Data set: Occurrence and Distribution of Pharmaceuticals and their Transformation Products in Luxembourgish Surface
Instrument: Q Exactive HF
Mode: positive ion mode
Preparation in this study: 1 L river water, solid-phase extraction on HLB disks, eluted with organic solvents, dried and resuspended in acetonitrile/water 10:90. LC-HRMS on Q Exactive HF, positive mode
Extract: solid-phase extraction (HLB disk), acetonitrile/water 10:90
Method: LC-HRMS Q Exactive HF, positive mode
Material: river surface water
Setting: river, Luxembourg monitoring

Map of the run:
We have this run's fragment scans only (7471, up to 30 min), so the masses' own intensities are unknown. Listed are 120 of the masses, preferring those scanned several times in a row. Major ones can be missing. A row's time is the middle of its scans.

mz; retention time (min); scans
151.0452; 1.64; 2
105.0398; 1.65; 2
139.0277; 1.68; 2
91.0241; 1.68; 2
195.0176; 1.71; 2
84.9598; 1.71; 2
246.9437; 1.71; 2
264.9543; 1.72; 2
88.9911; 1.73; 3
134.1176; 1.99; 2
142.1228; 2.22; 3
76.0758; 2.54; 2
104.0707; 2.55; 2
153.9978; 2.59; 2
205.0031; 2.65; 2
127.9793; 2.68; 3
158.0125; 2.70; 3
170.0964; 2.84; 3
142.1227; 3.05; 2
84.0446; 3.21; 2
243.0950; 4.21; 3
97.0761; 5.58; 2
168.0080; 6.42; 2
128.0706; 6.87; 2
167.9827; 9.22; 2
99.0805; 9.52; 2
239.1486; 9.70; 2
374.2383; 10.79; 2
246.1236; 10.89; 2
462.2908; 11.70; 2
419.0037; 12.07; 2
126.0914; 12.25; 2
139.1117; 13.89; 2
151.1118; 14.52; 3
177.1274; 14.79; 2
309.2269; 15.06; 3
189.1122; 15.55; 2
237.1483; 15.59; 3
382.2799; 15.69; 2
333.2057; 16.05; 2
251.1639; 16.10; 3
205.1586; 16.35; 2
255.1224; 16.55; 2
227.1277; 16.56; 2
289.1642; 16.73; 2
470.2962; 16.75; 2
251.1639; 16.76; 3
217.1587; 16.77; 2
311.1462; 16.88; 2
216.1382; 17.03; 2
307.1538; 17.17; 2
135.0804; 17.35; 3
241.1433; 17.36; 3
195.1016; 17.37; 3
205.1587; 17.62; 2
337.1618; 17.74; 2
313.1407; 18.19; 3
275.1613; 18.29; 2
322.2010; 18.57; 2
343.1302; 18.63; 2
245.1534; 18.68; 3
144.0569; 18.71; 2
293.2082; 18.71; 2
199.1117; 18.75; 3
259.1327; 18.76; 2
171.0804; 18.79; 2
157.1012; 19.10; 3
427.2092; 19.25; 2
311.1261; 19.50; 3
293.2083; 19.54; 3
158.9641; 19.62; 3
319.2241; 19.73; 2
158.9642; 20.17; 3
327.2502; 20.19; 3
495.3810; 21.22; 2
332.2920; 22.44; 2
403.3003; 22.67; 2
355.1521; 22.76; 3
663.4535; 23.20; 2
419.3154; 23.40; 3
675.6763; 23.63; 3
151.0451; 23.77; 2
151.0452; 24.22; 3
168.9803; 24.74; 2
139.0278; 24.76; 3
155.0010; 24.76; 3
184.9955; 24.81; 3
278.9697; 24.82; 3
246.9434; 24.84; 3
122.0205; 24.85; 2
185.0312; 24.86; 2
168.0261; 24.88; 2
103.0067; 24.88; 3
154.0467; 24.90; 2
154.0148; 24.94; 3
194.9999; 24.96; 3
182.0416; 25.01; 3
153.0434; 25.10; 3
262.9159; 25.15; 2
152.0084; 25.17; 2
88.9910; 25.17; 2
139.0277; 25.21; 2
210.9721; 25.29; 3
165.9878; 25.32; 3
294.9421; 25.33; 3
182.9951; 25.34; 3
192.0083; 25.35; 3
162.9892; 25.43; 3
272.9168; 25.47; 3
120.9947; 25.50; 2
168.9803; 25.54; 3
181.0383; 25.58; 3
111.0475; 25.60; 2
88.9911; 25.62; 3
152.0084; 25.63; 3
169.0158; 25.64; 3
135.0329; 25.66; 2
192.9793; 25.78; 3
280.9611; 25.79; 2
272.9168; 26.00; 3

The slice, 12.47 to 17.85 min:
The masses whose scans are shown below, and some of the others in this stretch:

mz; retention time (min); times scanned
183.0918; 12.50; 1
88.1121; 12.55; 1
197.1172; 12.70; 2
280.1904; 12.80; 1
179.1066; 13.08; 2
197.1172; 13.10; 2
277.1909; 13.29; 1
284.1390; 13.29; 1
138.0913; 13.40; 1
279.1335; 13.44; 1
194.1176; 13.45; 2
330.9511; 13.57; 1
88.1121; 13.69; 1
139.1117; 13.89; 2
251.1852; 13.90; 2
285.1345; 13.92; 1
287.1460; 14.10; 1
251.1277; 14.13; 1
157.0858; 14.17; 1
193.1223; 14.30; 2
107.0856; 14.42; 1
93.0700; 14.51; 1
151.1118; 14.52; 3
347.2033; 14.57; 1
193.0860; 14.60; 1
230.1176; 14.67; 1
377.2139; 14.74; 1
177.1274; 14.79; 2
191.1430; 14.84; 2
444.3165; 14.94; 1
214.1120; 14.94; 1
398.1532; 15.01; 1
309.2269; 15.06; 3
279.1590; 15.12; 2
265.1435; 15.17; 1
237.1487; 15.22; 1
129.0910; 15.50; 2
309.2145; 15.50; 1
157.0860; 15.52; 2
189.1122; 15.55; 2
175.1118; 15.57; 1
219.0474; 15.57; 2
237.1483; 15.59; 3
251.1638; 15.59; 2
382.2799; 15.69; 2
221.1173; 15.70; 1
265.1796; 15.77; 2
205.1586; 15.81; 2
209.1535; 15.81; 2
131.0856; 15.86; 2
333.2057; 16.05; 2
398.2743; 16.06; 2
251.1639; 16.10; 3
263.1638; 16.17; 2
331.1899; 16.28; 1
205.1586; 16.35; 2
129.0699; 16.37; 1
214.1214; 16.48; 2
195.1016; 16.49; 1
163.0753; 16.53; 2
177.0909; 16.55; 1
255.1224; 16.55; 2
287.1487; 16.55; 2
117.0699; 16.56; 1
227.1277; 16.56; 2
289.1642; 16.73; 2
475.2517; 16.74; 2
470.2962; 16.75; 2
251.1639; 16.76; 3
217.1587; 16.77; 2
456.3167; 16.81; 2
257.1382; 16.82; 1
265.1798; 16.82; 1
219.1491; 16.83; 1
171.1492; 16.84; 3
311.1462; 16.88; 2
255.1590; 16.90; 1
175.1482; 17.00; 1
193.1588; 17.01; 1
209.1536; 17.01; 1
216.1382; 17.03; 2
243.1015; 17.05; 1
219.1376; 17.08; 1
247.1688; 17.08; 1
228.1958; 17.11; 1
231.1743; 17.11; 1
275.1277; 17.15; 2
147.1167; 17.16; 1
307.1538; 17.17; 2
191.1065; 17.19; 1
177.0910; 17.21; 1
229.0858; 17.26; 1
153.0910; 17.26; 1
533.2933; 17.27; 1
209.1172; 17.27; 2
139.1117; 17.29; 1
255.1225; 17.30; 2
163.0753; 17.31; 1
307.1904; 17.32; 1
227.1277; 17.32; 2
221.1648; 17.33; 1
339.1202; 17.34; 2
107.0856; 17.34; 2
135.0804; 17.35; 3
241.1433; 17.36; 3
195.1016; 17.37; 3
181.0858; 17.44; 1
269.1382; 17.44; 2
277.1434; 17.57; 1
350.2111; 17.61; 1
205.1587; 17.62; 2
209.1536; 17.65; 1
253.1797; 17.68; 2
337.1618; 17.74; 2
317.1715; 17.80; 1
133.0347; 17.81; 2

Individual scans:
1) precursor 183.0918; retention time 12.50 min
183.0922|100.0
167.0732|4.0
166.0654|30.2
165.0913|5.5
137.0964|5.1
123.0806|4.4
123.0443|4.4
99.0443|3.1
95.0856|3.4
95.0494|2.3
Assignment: Likely formula C12H10N2 ([M+H]+, ion C12H11N2+). Confidence 0.98.
Peaks: 183.0922 = C12H11N2+ (precursor); 167.0732 = C12H9N+•; 166.0654 = C12H8N+

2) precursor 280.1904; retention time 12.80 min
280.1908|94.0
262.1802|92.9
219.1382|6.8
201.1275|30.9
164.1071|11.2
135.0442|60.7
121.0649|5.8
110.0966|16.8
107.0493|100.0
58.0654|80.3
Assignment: [M+H]+ of C16H25NO3, probably Tramadol N-Oxide, COc1cccc(C2(O)CCCCC2C[N+](C)(C)[O-])c1. Confidence 0.79. Likely class: Phenol ethers.
Structure candidates for C16H25NO3 [M+H]+, most likely first: 79% Tramadol N-Oxide, COc1cccc(C2(O)CCCCC2C[N+](C)(C)[O-])c1; 4% C[N+](C)([O-])CC(c1ccc(O)cc1)C1(O)CCCCC1; 17% other
Peaks: 280.1908 = C16H26NO3+ (precursor); 262.1802 = C16H24NO2+; 219.1382 = C14H19O2+ (piece *CC1CCCCC1(O)c1cccc(OC)c1); 201.1275 = C14H17O+; 164.1071 = C10H14NO+; 135.0442 = C8H7O2+; 121.0649 = C8H9O+; 110.0966 = C7H12N+; 107.0493 = C7H7O+ (piece *c1cccc(OC)c1); 58.0654 = C3H8N+ dimethyliminium

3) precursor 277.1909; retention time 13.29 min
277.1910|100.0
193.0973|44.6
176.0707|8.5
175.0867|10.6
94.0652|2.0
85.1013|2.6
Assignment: Likely formula C16H24N2O2 ([M+H]+, ion C16H25N2O2+). Confidence 0.98.
Peaks: 277.1910 = C16H25N2O2+ (precursor); 193.0973 = C10H13N2O2+; 176.0707 = C10H10NO2+; 175.0867 = C10H11N2O+; 94.0652 = C6H8N+; 85.1013 = C6H13+

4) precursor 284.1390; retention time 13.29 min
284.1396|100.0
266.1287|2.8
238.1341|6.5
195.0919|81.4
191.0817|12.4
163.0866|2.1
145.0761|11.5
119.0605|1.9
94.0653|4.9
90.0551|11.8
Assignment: Likely formula C16H17N3O2 ([M+H]+, ion C16H18N3O2+). Confidence 0.97.
Structure candidates for C16H17N3O2 [M+H]+, most likely first: 20% CC(N=C(Nc1ccccc1)Nc1ccccc1)C(=O)O (in silico); 80% other
Peaks: 284.1396 = C16H18N3O2+ (precursor); 238.1341 = C15H16N3+; 195.0919 = C13H11N2+; 191.0817 = C10H11N2O2+; 145.0761 = C9H9N2+; 94.0653 = C6H8N+; 90.0551 = C3H8NO2+

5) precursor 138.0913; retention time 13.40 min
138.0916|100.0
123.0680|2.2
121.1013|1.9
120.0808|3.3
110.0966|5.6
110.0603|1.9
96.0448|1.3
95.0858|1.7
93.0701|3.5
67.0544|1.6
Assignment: The ion is C8H12NO+. Confidence 1.00.
Peaks: 138.0916 = C8H12NO+ (precursor); 123.0680 = C7H9NO+•; 120.0808 = C8H10N+; 110.0966 = C7H12N+; 110.0603 = C6H8NO+; 96.0448 = C5H6NO+; 95.0858 = C7H11+; 93.0701 = C7H9+; 67.0544 = C5H7+

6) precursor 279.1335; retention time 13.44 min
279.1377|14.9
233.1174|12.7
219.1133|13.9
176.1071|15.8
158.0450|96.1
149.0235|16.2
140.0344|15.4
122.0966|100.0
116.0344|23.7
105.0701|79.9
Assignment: Best formula C14H18N2O4 as [M+H]+; not identified further.
Peaks: 279.1377 = C14H19N2O4+ (precursor); 219.1133 = C12H15N2O2+; 176.1071 = C11H14NO+; 158.0450 = C6H8NO4+; 149.0235 = C8H5O3+; 140.0344 = C6H6NO3+; 122.0966 = C8H12N+; 116.0344 = C4H6NO3+; 105.0701 = C8H9+

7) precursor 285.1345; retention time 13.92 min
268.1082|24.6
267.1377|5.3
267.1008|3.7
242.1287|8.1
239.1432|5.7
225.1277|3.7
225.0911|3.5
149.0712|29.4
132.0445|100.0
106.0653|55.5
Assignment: Ion formula probably C15H17N4O2+. Confidence 0.68.
Structure candidates for C15H16N4O2 [M+H]+, most likely first: 34% NC(=O)Nc1ccc(Cc2ccc(NC(N)=O)cc2)cc1; 66% other
Peaks: 268.1082 = C15H14N3O2+; 242.1287 = C14H16N3O+; 149.0712 = C8H9N2O+; 132.0445 = C8H6NO+; 106.0653 = C7H8N+

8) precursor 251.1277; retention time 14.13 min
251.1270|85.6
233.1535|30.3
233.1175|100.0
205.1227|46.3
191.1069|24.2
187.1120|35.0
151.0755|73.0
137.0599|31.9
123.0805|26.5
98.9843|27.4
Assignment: Likely formula C14H18O4 ([M+H]+, ion C14H19O4+). Confidence 0.84.
Peaks: 251.1270 = C14H19O4+ (precursor); 233.1175 = C14H17O3+; 205.1227 = C13H17O2+; 191.1069 = C12H15O2+; 187.1120 = C13H15O+; 151.0755 = C9H11O2+; 137.0599 = C8H9O2+; 123.0805 = C8H11O+

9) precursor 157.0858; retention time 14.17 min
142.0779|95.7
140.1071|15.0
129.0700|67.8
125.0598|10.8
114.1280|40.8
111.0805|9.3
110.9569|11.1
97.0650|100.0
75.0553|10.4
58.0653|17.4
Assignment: The ion is C8H13O3+. Another ion of the same compound would help confirm this.

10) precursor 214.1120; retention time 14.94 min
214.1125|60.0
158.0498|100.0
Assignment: Likely formula C8H15N5S ([M+H]+, ion C8H16N5S+). Confidence 0.97.
Structure candidates for C8H15N5S [M+H]+, most likely first: 29% CSc1nc(N)nc(NC(C)(C)C)n1; 71% other

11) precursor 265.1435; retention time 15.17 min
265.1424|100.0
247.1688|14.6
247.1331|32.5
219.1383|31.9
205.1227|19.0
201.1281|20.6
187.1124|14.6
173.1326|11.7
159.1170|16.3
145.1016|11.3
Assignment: The ion is C15H21O4+. Confidence 1.00.
Peaks: 265.1424 = C15H21O4+ (precursor); 247.1331 = C15H19O3+; 219.1383 = C14H19O2+; 205.1227 = C13H17O2+; 201.1281 = C14H17O+; 187.1124 = C13H15O+; 173.1326 = C13H17+; 159.1170 = C12H15+; 145.1016 = C11H13+

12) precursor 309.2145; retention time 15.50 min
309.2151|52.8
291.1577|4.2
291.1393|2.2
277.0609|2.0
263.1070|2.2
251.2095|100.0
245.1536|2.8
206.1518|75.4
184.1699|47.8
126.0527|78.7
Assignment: Tentatively carboxymethyl-dimethyl-[3-(octanoylamino)propyl]azanium, CCCCCCCC(=O)NCCC[N+](C)(C)CC(=O)[O-] (C15H30N2O3, [M+Na]+). Confidence 0.70.
Structure candidates for C15H30N2O3 [M+Na]+, most likely first: 70% carboxymethyl-dimethyl-[3-(octanoylamino)propyl]azanium, CCCCCCCC(=O)NCCC[N+](C)(C)CC(=O)[O-]; 30% other
Peaks: 309.2151 = C15H30N2NaO3+ (precursor); 251.2095 = C13H28N2NaO+; 206.1518 = C11H21NNaO+; 184.1699 = C11H22NO+; 126.0527 = C4H9NNaO2+

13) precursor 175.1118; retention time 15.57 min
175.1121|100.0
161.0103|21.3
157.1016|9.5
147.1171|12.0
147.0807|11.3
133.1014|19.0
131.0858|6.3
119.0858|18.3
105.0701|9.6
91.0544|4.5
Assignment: The ion is C12H15O+. Confidence 1.00.
Peaks: 175.1121 = C12H15O+ (precursor); 157.1016 = C12H13+; 147.1171 = C11H15+; 147.0807 = C10H11O+; 133.1014 = C10H13+; 131.0858 = C10H11+; 119.0858 = C9H11+; 105.0701 = C8H9+; 91.0544 = C7H7+

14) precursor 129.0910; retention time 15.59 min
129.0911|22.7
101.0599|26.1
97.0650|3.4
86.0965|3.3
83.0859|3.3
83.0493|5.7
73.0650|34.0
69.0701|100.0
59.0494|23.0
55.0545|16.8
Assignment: Likely formula C7H12O2 ([M+H]+, ion C7H13O2+). Confidence 0.92.
Peaks: 129.0911 = C7H13O2+ (precursor); 101.0599 = C5H9O2+; 83.0493 = C5H7O+; 73.0650 = C4H9O+; 69.0701 = C5H9+; 59.0494 = C3H7O+; 55.0545 = C4H7+

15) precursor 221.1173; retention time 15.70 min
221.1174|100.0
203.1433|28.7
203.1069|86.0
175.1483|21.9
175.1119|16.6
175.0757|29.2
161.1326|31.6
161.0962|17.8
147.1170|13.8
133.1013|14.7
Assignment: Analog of Terrecyclic Acid (C=C1C(=O)CC2C3CCC(C(=O)O)C12CC3(C)C); mass difference -28.0313, -C2H4. Formula C13H16O3, [M+H]+. The link is tentative.
Peaks: 221.1174 = C13H17O3+ (precursor); 203.1069 = C13H15O2+; 175.1119 = C12H15O+; 175.0757 = C11H11O2+; 161.0962 = C11H13O+; 147.1170 = C11H15+; 133.1013 = C10H13+

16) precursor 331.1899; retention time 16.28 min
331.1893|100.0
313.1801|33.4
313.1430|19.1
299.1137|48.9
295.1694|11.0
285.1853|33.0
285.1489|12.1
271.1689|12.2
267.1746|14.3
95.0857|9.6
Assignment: The ion is C20H27O4+. Confidence 1.00.
Peaks: 331.1893 = C20H27O4+ (precursor); 313.1801 = C20H25O3+; 295.1694 = C20H23O2+; 285.1853 = C19H25O2+; 285.1489 = C18H21O3+; 271.1689 = C18H23O2+; 267.1746 = C19H23O+; 95.0857 = C7H11+

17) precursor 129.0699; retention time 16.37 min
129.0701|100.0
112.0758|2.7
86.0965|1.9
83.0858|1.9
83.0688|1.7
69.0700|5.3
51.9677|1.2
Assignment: Unassigned.

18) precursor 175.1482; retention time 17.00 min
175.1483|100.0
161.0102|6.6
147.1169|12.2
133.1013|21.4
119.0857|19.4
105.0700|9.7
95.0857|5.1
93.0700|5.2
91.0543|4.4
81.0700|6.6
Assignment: The ion is C13H19+. Confidence 1.00.
Structure candidates for C13H20O [M+H-H2O]+, most likely first: 12% 2,5,5-trimethyl-1,3,6,7-tetrahydronaphthalen-2-ol, CC1(O)CC=C2C(=CCCC2(C)C)C1; 3% CC1=CC2=CC(O)CC(C)(C)C2CC1 (in silico); 85% other
Peaks: 175.1483 = C13H19+ (precursor); 147.1169 = C11H15+; 133.1013 = C10H13+; 119.0857 = C9H11+; 105.0700 = C8H9+; 95.0857 = C7H11+; 93.0700 = C7H9+; 91.0543 = C7H7+; 81.0700 = C6H9+

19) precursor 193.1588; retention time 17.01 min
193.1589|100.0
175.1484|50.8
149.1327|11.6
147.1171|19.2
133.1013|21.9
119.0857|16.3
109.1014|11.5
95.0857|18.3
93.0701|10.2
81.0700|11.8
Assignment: The ion is C13H21O+. Confidence 1.00.
Peaks: 193.1589 = C13H21O+ (precursor); 175.1484 = C13H19+; 149.1327 = C11H17+; 147.1171 = C11H15+; 133.1013 = C10H13+; 119.0857 = C9H11+; 109.1014 = C8H13+; 95.0857 = C7H11+; 93.0701 = C7H9+; 81.0700 = C6H9+

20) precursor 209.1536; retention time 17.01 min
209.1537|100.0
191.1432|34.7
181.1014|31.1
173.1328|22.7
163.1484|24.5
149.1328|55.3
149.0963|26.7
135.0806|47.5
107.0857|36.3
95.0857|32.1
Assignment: The ion is C13H21O2+. Confidence 1.00.
Peaks: 209.1537 = C13H21O2+ (precursor); 191.1432 = C13H19O+; 173.1328 = C13H17+; 163.1484 = C12H19+; 149.1328 = C11H17+; 149.0963 = C10H13O+; 135.0806 = C9H11O+; 107.0857 = C8H11+; 95.0857 = C7H11+

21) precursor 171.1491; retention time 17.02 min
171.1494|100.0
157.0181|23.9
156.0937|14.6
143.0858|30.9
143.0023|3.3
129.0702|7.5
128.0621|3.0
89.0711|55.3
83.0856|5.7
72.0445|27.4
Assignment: Likely formula C9H18N2O ([M+H]+, ion C9H19N2O+). Confidence 0.95.
Structure candidates for C9H18N2O [M+H]+, most likely first: 31% 3-Cyclohexyl-1,1-dimethylurea, CN(C)C(=O)NC1CCCCC1; 69% other
Peaks: 171.1494 = C9H19N2O+ (precursor); 89.0711 = C3H9N2O+; 83.0856 = C6H11+; 72.0445 = C3H6NO+

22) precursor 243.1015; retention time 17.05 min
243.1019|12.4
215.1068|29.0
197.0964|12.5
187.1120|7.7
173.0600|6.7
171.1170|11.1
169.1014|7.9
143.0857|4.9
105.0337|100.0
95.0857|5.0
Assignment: The ion is C15H15O3+. Confidence 1.00.
Peaks: 243.1019 = C15H15O3+ (precursor); 215.1068 = C14H15O2+; 197.0964 = C14H13O+; 187.1120 = C13H15O+; 173.0600 = C11H9O2+; 171.1170 = C13H15+; 169.1014 = C13H13+; 143.0857 = C11H11+; 105.0337 = C7H5O+; 95.0857 = C7H11+

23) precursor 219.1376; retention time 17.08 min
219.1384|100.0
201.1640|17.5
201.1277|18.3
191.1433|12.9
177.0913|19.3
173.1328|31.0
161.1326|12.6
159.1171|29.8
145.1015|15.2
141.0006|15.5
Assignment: The ion is C14H19O2+. Confidence 1.00.
Peaks: 219.1384 = C14H19O2+ (precursor); 201.1277 = C14H17O+; 191.1433 = C13H19O+; 177.0913 = C11H13O2+; 173.1328 = C13H17+; 161.1326 = C12H17+; 159.1171 = C12H15+; 145.1015 = C11H13+

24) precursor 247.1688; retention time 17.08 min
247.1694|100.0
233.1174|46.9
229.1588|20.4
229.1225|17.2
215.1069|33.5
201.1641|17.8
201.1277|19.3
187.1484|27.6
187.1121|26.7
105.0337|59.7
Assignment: The ion is C16H23O2+. Confidence 1.00.
Peaks: 247.1694 = C16H23O2+ (precursor); 229.1588 = C16H21O+; 201.1641 = C15H21+; 201.1277 = C14H17O+; 187.1484 = C14H19+; 187.1121 = C13H15O+; 105.0337 = C7H5O+

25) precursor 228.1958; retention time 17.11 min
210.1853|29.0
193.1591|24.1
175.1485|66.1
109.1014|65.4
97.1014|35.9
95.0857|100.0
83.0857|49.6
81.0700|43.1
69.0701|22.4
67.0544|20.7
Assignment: The ion is C13H26NO2+. Confidence 1.00. Likely class: Fatty Acyls.
Peaks: 210.1853 = C13H24NO+; 193.1591 = C13H21O+; 175.1485 = C13H19+; 109.1014 = C8H13+; 97.1014 = C7H13+; 95.0857 = C7H11+; 83.0857 = C6H11+; 81.0700 = C6H9+; 69.0701 = C5H9+; 67.0544 = C5H7+

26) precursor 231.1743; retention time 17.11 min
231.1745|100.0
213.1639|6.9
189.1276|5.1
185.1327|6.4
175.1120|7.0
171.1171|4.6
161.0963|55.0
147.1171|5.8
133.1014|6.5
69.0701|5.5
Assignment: The ion is C16H23O+. Confidence 0.99.
Peaks: 231.1745 = C16H23O+ (precursor); 213.1639 = C16H21+; 189.1276 = C13H17O+; 185.1327 = C14H17+; 175.1120 = C12H15O+; 171.1171 = C13H15+; 161.0963 = C11H13O+; 147.1171 = C11H15+; 133.1014 = C10H13+; 69.0701 = C5H9+

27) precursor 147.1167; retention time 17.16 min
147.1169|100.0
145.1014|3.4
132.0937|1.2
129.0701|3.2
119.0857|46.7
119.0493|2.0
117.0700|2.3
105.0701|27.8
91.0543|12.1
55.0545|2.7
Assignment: The ion is C11H15+. Confidence 1.00.
Peaks: 147.1169 = C11H15+ (precursor); 119.0857 = C9H11+; 117.0700 = C9H9+; 105.0701 = C8H9+; 91.0543 = C7H7+; 55.0545 = C4H7+

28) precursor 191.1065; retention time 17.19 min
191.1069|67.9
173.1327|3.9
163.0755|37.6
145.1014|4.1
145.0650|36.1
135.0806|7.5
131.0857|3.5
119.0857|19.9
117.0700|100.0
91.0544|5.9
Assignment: The ion is C12H15O2+. Confidence 1.00.
Peaks: 191.1069 = C12H15O2+ (precursor); 163.0755 = C10H11O2+; 145.1014 = C11H13+; 145.0650 = C10H9O+; 135.0806 = C9H11O+; 119.0857 = C9H11+; 117.0700 = C9H9+; 91.0544 = C7H7+

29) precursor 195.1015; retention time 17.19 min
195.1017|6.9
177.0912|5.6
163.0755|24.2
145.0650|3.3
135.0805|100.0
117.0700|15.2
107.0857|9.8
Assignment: The ion is C11H15O3+. Confidence 1.00.
Peaks: 195.1017 = C11H15O3+ (precursor); 177.0912 = C11H13O2+; 163.0755 = C10H11O2+; 135.0805 = C9H11O+; 117.0700 = C9H9+; 107.0857 = C8H11+

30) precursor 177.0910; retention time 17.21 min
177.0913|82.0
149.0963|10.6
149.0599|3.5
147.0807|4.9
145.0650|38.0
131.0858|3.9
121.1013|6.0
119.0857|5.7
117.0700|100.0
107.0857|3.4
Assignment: The ion is C11H13O2+. Confidence 1.00.
Peaks: 177.0913 = C11H13O2+ (precursor); 149.0963 = C10H13O+; 147.0807 = C10H11O+; 145.0650 = C10H9O+; 121.1013 = C9H13+; 119.0857 = C9H11+; 117.0700 = C9H9+

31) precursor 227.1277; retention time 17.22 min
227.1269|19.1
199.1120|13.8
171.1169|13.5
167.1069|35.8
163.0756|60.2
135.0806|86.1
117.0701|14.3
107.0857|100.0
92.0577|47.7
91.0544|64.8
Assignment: Likely formula C12H18O4 ([M+H]+, ion C12H19O4+). Confidence 0.93.
Peaks: 227.1269 = C12H19O4+ (precursor); 167.1069 = C10H15O2+; 163.0756 = C10H11O2+; 135.0806 = C9H11O+; 117.0701 = C9H9+; 107.0857 = C8H11+; 91.0544 = C7H7+

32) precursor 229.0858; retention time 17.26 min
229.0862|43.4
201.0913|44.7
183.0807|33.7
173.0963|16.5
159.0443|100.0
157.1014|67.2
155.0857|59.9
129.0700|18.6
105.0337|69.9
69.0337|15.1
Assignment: The ion is C14H13O3+. Confidence 0.99.
Peaks: 229.0862 = C14H13O3+ (precursor); 201.0913 = C13H13O2+; 183.0807 = C13H11O+; 173.0963 = C12H13O+; 159.0443 = C10H7O2+; 157.1014 = C12H13+; 155.0857 = C12H11+; 129.0700 = C10H9+; 105.0337 = C7H5O+; 69.0337 = C4H5O+

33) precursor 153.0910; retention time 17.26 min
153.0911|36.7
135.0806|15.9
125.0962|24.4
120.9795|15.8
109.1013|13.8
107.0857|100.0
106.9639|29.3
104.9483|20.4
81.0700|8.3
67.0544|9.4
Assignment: The ion is C9H13O2+. Confidence 0.96.
Peaks: 153.0911 = C9H13O2+ (precursor); 135.0806 = C9H11O+; 125.0962 = C8H13O+; 109.1013 = C8H13+; 107.0857 = C8H11+; 81.0700 = C6H9+; 67.0544 = C5H7+

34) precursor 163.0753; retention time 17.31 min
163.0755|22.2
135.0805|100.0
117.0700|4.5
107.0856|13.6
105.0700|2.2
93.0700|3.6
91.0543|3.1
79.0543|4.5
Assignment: The ion is C10H11O2+. Confidence 1.00.
Peaks: 163.0755 = C10H11O2+ (precursor); 135.0805 = C9H11O+; 117.0700 = C9H9+; 107.0856 = C8H11+; 79.0543 = C6H7+

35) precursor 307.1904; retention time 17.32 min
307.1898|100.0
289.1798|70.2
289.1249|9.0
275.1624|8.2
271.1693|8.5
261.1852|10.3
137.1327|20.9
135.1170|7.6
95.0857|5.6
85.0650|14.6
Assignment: The ion is C18H27O4+. Confidence 0.98.
Peaks: 307.1898 = C18H27O4+ (precursor); 289.1798 = C18H25O3+; 271.1693 = C18H23O2+; 261.1852 = C17H25O2+; 137.1327 = C10H17+; 135.1170 = C10H15+; 95.0857 = C7H11+; 85.0650 = C5H9O+

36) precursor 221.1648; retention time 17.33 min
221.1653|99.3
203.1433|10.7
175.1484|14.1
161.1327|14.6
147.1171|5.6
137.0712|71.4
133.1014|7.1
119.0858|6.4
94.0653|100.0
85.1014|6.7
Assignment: Likely formula C13H20N2O ([M+H]+, ion C13H21N2O+). Confidence 1.00.
Peaks: 221.1653 = C13H21N2O+ (precursor); 161.1327 = C12H17+; 147.1171 = C11H15+; 137.0712 = C7H9N2O+; 133.1014 = C10H13+; 119.0858 = C9H11+; 94.0653 = C6H8N+; 85.1014 = C6H13+

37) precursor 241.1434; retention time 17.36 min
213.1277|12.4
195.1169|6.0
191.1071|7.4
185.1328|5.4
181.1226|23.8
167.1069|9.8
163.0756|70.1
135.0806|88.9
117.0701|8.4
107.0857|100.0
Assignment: Likely formula C13H20O4 ([M+H]+, ion C13H21O4+). Confidence 0.94.
Peaks: 191.1071 = C12H15O2+; 181.1226 = C11H17O2+; 167.1069 = C10H15O2+; 163.0756 = C10H11O2+; 135.0806 = C9H11O+; 117.0701 = C9H9+; 107.0857 = C8H11+

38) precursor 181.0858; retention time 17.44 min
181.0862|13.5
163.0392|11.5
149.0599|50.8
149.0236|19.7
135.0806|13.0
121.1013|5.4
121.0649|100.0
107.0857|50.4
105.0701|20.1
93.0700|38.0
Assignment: Level 3: related to the [M+H-H2O]+ ion of Vanylglycol, COc1cc(C(O)CO)ccc1O, with +CH2 (+14.0157 Da). Ion formula C10H13O3+. Treat the relationship as a lead only.
Peaks: 181.0862 = C10H13O3+ (precursor); 149.0599 = C9H9O2+; 135.0806 = C9H11O+; 121.0649 = C8H9O+; 105.0701 = C8H9+; 93.0700 = C7H9+

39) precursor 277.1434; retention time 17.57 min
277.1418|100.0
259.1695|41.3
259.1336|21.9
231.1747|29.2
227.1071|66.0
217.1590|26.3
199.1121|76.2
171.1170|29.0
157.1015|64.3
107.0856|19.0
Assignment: The ion is C16H21O4+. Confidence 0.98.
Peaks: 277.1418 = C16H21O4+ (precursor); 259.1336 = C16H19O3+; 227.1071 = C15H15O2+; 199.1121 = C14H15O+; 171.1170 = C13H15+; 157.1015 = C12H13+; 107.0856 = C8H11+

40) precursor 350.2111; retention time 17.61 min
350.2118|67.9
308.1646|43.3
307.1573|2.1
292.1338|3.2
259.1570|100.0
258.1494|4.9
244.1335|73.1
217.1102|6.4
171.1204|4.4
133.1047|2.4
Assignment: Likely formula C23H27NO2 ([M+H]+, ion C23H28NO2+). Confidence 0.73.
Peaks: 350.2118 = C23H28NO2+ (precursor); 308.1646 = C20H22NO2+; 259.1570 = C16H21NO2+•; 258.1494 = C16H20NO2+; 244.1335 = C15H18NO2+

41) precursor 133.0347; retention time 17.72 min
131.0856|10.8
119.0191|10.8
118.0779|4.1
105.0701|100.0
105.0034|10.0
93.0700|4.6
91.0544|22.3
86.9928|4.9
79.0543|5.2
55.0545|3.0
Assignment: Reads as magnesium adduct ion (MgC3H9O4+). A better scan would help confirm this. Confidence 0.81.

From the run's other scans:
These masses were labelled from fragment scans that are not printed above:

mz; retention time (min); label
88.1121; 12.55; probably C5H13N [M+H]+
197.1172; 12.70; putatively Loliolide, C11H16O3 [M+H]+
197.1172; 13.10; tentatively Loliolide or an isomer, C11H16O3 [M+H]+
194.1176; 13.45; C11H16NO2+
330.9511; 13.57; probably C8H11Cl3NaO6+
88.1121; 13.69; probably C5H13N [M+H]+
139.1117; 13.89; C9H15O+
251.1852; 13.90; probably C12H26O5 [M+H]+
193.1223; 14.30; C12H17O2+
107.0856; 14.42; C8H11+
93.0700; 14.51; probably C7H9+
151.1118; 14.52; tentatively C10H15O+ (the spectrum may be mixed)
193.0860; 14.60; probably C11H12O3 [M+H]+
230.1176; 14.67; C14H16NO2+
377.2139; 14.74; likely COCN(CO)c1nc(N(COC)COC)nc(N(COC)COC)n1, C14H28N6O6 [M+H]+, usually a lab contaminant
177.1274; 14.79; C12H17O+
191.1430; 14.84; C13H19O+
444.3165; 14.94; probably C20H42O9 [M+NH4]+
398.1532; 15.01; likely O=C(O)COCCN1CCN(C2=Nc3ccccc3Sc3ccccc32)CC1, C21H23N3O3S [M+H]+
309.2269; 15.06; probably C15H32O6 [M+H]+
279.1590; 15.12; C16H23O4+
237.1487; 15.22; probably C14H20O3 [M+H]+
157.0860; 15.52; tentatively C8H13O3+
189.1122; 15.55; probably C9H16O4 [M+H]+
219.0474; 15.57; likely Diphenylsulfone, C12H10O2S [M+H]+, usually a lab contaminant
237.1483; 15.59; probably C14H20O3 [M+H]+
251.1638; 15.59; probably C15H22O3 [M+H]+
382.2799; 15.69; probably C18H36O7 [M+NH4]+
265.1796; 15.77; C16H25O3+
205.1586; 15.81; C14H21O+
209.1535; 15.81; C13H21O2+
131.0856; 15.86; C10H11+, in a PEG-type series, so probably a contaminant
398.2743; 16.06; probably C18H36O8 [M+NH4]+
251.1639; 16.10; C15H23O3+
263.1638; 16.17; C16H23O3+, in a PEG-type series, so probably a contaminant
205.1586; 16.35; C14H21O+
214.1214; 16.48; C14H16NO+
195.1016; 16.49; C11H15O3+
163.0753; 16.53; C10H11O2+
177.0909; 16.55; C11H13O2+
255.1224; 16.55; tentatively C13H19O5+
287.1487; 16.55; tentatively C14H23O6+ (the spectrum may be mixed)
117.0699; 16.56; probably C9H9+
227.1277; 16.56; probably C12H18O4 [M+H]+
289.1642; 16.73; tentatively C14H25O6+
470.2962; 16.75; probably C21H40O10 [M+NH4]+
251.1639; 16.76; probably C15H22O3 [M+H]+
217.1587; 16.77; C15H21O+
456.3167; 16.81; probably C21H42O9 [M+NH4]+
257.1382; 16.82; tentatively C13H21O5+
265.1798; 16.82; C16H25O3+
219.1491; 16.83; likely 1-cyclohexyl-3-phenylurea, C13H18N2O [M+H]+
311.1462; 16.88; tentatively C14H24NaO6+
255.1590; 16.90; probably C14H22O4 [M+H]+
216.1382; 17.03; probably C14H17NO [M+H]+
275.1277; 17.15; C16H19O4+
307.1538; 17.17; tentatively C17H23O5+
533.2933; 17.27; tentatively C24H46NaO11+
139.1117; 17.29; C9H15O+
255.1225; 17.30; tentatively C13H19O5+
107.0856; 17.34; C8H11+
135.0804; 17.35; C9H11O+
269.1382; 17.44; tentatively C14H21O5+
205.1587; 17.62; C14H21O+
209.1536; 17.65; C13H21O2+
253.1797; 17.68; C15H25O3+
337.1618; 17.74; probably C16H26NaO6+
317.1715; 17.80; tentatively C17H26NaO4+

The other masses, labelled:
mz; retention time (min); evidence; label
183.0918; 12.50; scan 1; probably C12H10N2 [M+H]+
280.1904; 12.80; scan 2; likely Tramadol N-Oxide, C16H25NO3 [M+H]+
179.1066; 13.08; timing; probably [M+H-H2O]+ of the molecule that gives 197.1172 (tentatively Loliolide or an isomer)
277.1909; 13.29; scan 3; probably C16H24N2O2 [M+H]+
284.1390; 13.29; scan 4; probably C16H17N3O2 [M+H]+
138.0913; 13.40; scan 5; C8H12NO+
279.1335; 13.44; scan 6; probably C14H18N2O4 [M+H]+
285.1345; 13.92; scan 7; tentatively C15H17N4O2+
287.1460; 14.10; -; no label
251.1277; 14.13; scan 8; probably C14H18O4 [M+H]+
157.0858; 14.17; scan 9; probably C8H13O3+
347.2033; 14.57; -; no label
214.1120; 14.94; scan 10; probably C8H15N5S [M+H]+
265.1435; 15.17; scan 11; C15H21O4+
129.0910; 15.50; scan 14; probably C7H12O2 [M+H]+
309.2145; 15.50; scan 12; tentatively carboxymethyl-dimethyl-[3-(octanoylamino)propyl]azanium, C15H30N2O3 [M+Na]+, usually a lab contaminant
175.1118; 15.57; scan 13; C12H15O+, in a PEG-type series, so probably a contaminant
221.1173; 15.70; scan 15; probably C13H16O3 [M+H]+
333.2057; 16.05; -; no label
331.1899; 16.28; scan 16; C20H27O4+
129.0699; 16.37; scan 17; no label
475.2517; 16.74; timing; probably [M+Na]+ of the molecule that gives 470.2962 (C21H40O10)
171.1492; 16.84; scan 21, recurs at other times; probably C9H18N2O [M+H]+ (perhaps background, or a peak's tail)
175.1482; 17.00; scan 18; C13H19+
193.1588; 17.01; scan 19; C13H21O+
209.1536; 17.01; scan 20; C13H21O2+
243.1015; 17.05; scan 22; C15H15O3+
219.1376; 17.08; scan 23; C14H19O2+, in a PEG-type series, so probably a contaminant
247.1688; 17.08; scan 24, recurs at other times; C16H23O2+ (perhaps background, or a peak's tail)
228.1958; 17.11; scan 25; C13H26NO2+
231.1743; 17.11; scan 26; C16H23O+
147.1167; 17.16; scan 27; C11H15+
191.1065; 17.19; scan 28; C12H15O2+
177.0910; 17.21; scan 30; C11H13O2+
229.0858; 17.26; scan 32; C14H13O3+
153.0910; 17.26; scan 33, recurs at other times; C9H13O2+ (perhaps background, or a peak's tail)
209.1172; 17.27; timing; probably [M+H-H2O]+ of the molecule that gives 227.1277 (C12H18O4)
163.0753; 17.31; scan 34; C10H11O2+
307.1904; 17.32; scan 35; C18H27O4+
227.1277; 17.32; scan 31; probably C12H18O4 [M+H]+
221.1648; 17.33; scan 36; probably C13H20N2O [M+H]+
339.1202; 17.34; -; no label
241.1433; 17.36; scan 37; probably C13H20O4 [M+H]+
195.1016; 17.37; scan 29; C11H15O3+
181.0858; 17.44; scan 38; C10H13O3+
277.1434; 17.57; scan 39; C16H21O4+
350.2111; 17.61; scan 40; probably C23H27NO2 [M+H]+
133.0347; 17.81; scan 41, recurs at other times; probably a magnesium adduct ion (perhaps background, or a peak's tail)

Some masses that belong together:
- At 13.10 min, 2 masses probably come from one molecule, tentatively Loliolide or an isomer (C11H16O3): 197.1172 [M+H]+ and 179.1066 [M+H-H2O]+.
- At 16.75 min, 2 masses probably come from one molecule, C21H40O10: 470.2962 [M+NH4]+ and 475.2517 [M+Na]+.
- At 17.32 min, 2 masses probably come from one molecule, C12H18O4: 227.1277 [M+H]+ and 209.1172 [M+H-H2O]+.